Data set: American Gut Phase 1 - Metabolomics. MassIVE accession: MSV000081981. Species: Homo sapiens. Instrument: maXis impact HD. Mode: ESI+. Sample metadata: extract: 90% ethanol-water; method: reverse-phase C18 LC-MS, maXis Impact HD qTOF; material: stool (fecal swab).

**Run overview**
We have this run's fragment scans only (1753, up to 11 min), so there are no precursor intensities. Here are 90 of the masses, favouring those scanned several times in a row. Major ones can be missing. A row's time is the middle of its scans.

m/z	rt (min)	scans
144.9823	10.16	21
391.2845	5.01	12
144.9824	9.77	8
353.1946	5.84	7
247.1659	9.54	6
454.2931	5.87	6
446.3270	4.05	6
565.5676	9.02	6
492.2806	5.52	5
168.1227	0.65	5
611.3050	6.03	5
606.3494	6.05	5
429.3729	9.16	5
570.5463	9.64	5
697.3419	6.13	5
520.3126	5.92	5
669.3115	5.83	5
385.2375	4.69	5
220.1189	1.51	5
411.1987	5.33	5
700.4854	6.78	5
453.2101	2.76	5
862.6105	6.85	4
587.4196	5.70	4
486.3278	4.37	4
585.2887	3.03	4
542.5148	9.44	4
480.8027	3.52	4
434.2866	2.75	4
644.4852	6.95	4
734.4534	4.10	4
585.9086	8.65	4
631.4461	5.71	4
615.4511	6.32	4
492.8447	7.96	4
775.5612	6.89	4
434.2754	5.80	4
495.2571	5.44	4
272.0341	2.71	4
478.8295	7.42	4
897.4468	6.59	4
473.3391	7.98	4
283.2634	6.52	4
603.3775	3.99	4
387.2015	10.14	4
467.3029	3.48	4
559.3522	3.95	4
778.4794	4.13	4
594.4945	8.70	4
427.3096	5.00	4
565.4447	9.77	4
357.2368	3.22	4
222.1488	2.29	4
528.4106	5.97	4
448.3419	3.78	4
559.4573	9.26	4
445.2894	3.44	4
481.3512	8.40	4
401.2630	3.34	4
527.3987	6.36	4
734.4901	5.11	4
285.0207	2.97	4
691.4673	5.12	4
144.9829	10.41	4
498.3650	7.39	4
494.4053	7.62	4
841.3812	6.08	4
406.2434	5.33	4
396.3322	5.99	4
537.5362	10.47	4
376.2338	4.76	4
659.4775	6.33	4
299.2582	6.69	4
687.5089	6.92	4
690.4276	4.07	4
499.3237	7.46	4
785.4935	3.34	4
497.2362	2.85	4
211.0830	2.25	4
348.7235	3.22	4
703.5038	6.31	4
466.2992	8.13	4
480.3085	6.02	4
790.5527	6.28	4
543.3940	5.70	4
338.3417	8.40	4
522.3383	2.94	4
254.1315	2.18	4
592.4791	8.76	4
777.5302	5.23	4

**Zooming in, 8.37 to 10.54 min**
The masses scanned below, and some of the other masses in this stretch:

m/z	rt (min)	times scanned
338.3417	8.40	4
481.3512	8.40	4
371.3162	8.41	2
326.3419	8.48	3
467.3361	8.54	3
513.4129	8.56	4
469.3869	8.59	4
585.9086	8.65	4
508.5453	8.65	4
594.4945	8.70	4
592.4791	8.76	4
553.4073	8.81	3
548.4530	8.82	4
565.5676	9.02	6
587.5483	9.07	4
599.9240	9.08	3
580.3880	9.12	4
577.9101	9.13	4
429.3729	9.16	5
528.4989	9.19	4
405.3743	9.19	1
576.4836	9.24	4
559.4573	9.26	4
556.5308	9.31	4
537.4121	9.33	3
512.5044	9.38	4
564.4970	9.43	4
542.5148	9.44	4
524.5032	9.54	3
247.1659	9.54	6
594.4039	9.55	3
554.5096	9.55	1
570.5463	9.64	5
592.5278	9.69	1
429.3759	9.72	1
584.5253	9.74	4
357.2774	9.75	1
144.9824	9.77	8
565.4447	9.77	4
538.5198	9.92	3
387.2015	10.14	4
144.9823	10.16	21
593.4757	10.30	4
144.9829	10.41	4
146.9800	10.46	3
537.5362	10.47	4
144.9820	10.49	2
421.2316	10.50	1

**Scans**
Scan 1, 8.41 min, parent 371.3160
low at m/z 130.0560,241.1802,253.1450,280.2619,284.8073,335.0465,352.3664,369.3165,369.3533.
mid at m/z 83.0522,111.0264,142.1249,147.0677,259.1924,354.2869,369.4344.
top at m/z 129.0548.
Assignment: Ion formula C22H43O4+; adduct and structure open.
Annotated peaks: 129.0548: C6H9O3+; 241.1802: C14H25O3+

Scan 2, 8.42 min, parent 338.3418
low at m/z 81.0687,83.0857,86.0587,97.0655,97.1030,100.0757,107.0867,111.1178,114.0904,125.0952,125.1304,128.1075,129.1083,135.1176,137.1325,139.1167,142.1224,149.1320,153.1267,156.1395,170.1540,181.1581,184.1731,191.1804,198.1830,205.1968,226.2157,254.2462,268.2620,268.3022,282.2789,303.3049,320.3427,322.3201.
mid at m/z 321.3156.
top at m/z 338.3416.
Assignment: Ion C22H44NO+, likely [M+H]+ of C22H43NO; structure open. Likely class: Fatty Acyls.
Annotated peaks: 83.0857: C6H11+; 97.0655: C6H9O+; 100.0757: C5H10NO+; 114.0904: C6H12NO+; 125.0952: C8H13O+; 128.1075: C7H14NO+; 135.1176: C10H15+; 137.1325: C10H17+; 142.1224: C8H16NO+; 149.1320: C11H17+; 153.1267: C10H17O+; 170.1540: C10H20NO+; 181.1581: C12H21O+; 226.2157: C14H28NO+; 254.2462: C16H32NO+ (loss of C6H12); 268.2620: C17H34NO+ (loss of C5H10); 282.2789: C18H36NO+ (loss of C4H8); 303.3049: C22H39+ (loss of H2O + NH3); 321.3156: C22H41O+ (loss of NH3); 338.3416: precursor

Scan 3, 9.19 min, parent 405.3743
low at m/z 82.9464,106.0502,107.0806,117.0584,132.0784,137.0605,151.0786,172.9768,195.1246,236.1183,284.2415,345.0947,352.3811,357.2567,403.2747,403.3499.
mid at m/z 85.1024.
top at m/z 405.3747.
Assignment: By mass alone: 107.0806 C3H11N2O2+, 106.0502 C3H8NO3+. No formula scored well. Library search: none.

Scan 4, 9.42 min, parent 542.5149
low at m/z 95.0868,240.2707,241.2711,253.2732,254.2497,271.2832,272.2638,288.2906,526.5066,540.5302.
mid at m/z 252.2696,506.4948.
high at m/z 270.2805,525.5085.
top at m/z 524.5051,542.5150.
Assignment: Ion C33H68NO4+, likely [M+H]+ of C33H67NO4; structure open. Likely class: Sphingolipids.
Annotated peaks: 252.2696: C17H34N+; 288.2906: C17H38NO2+; 506.4948: C33H64NO2+ (loss of 2 H2O); 524.5051: C33H66NO3+ (loss of H2O); 542.5150: precursor

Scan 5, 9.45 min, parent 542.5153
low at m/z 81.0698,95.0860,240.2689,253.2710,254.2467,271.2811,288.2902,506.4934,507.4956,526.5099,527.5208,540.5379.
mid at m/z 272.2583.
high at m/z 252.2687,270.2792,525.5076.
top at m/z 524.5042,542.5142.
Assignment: Ion C33H68NO4+, likely [M+H]+ of C33H67NO4; structure open. Likely class: Sphingolipids.
Annotated peaks: 95.0860: C7H11+; 252.2687: C17H34N+; 270.2792: C17H36NO+; 272.2583: C16H34NO2+; 506.4934: C33H64NO2+ (loss of 2 H2O); 524.5042: C33H66NO3+ (loss of H2O); 542.5142: precursor

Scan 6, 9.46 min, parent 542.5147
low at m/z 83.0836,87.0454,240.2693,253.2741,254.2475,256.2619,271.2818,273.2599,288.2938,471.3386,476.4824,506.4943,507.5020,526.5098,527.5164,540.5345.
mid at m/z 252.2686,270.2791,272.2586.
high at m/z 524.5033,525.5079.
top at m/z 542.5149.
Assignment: Ion C33H68NO4+, likely [M+H]+ of C33H67NO4; structure open. Likely class: Sphingolipids.
Annotated peaks: 240.2693: C16H34N+; 252.2686: C17H34N+; 270.2791: C17H36NO+; 272.2586: C16H34NO2+; 506.4943: C33H64NO2+ (loss of 2 H2O); 524.5033: C33H66NO3+ (loss of H2O); 542.5149: precursor

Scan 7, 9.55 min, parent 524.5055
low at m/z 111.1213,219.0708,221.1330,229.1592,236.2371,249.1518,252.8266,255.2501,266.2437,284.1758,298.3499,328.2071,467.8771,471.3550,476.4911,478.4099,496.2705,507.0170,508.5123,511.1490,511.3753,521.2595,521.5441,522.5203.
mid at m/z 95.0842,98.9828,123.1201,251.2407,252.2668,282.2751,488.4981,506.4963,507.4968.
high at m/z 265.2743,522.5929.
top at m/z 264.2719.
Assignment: Ion formula probably C33H66NO3+. Much of the strong signal is not assigned to this ion.

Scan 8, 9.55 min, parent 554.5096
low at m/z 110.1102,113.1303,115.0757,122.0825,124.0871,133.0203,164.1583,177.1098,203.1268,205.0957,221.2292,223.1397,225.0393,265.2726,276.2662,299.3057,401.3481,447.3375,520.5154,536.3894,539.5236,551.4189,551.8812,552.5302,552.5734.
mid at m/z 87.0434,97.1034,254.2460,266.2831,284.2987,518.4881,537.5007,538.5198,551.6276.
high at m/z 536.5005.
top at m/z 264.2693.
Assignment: Mass differences fit H2O to 536.5005, 2 H2O to 518.4881. By mass alone: 115.0757 C6H11O2+, 87.0434 C4H7O2+. No formula scored well. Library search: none.

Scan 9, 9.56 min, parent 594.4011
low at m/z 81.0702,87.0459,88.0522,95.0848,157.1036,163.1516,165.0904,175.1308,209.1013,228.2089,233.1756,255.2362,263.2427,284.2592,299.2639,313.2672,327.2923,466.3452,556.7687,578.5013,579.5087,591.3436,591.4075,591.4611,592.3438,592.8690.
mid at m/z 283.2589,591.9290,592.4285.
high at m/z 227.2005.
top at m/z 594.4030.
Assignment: Ion formula probably C33H56NO8+.

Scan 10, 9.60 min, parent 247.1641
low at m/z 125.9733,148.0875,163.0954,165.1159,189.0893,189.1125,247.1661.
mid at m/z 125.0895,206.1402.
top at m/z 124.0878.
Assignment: Ion formula probably C11H23N2O4+. This scan alone may not settle the call.
Annotated peaks: 163.0954: C7H15O4+ (loss of C4H8N2); 189.1125: C9H17O4+ (loss of C2H6N2); 247.1661: precursor

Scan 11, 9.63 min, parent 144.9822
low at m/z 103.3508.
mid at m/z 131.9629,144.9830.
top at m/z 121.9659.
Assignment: Ion formula probably C5H2N2NaS+. This scan alone may not settle the call. Much of the strong signal is not assigned to this ion.

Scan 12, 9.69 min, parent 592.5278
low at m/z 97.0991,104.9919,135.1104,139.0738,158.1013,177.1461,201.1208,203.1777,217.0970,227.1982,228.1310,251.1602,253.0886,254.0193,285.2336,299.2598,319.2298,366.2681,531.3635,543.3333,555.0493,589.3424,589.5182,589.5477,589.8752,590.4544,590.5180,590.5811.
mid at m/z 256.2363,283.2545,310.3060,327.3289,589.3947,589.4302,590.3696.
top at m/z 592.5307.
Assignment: Ion formula probably C37H70NO4+. This scan alone may not settle the call.

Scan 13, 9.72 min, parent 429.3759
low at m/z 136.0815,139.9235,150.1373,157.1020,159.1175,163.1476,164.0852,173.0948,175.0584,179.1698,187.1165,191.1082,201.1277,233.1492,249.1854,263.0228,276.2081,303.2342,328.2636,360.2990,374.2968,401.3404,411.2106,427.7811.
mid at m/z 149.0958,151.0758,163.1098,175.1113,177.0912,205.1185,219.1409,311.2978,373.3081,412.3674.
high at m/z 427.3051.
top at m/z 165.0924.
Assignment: By mass alone: 163.1476 C12H19+, 159.1175 C12H15+, 151.0758 C9H11O2+. No formula scored well. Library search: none.

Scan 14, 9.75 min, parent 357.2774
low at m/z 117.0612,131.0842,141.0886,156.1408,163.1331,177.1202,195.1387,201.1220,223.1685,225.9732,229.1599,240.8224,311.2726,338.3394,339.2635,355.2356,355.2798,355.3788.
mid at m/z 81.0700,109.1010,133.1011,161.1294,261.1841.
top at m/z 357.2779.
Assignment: Ion formula C24H37O2+; adduct and structure open. This scan alone may not settle the call.

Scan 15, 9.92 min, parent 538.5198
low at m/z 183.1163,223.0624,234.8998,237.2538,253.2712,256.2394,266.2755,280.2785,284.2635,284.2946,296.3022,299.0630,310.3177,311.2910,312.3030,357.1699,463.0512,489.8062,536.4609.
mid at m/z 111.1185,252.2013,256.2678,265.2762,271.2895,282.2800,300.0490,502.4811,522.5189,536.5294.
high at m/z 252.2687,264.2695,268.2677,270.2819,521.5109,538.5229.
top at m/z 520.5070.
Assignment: The fragments point to ceramide: Cer 18:1;O2/16:0, C34H67NO3, [M+H]+.
Annotated peaks: 252.2687: C17H34N+; 264.2695: C18H34N+; 282.2800: C18H36NO+; 284.2946: C18H38NO+; 520.5070: C34H66NO2+ (loss of H2O); 538.5229: precursor

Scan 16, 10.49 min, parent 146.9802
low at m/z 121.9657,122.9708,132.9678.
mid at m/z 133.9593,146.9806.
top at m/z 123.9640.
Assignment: Reads as inorganic or metal-containing ion.

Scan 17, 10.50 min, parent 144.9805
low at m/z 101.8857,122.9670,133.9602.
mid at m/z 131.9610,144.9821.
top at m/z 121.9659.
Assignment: Reads as inorganic or metal-containing ion.

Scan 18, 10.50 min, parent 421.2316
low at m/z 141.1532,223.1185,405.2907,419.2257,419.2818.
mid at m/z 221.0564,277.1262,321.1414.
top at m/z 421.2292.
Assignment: Tentatively Tri(butoxyethyl)phosphate, CCCCOCCOP(=O)(OCCOCCCC)OCCOCCCC (C18H39O7P, [M+Na]+).

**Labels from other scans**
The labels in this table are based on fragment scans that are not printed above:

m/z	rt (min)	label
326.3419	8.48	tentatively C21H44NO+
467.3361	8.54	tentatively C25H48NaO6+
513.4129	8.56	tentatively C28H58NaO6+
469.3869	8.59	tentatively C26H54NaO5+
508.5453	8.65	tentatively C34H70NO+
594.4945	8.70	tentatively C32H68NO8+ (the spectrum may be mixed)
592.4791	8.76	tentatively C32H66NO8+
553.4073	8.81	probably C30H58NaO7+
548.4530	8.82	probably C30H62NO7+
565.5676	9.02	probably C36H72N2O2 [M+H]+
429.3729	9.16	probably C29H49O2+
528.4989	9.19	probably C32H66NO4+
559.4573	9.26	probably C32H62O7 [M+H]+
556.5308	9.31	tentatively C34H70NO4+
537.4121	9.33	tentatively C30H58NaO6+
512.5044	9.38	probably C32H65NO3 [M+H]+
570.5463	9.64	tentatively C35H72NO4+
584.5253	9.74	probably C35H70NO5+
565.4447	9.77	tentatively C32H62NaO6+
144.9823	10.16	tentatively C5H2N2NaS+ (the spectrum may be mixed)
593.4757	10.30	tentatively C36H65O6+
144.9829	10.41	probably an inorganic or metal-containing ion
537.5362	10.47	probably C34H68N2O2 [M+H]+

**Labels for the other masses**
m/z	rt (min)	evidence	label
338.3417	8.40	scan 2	probably C22H43NO [M+H]+
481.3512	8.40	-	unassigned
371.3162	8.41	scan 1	C22H43O4+
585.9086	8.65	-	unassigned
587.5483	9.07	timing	probably [M+Na]+ of the molecule that gives 565.5676 (C36H72N2O2)
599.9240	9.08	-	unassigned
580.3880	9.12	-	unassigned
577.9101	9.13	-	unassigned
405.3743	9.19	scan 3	unassigned
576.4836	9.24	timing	probably [M+NH4]+ of the molecule that gives 559.4573 (C32H62O7)
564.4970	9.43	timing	probably [M+Na]+ of the molecule that gives 542.5148 (C33H67NO4)
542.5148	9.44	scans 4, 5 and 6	probably C33H67NO4 [M+H]+
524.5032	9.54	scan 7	tentatively C33H66NO3+ (the spectrum may be mixed)
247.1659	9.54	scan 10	tentatively C11H23N2O4+
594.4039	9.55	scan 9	tentatively C33H56NO8+
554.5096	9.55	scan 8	unassigned
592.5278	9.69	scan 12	tentatively C37H70NO4+
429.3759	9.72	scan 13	unassigned
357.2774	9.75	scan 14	probably C24H37O2+
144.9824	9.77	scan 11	tentatively C5H2N2NaS+ (the spectrum may be mixed)
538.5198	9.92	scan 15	Cer 18:1;O2/16:0, C34H67NO3 [M+H]+
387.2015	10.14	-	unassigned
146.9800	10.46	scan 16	probably an inorganic or metal-containing ion
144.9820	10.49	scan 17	probably an inorganic or metal-containing ion
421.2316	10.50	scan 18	tentatively Tri(butoxyethyl)phosphate, C18H39O7P [M+Na]+, usually a lab contaminant

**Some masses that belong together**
- At 9.02 min, 2 masses probably come from one molecule, C36H72N2O2: 565.5676 [M+H]+ and 587.5483 [M+Na]+.
- At 9.26 min, 2 masses probably come from one molecule, C32H62O7: 559.4573 [M+H]+ and 576.4836 [M+NH4]+.
- At 9.44 min, 2 masses probably come from one molecule, C33H67NO4: 542.5148 [M+H]+ and 564.4970 [M+Na]+.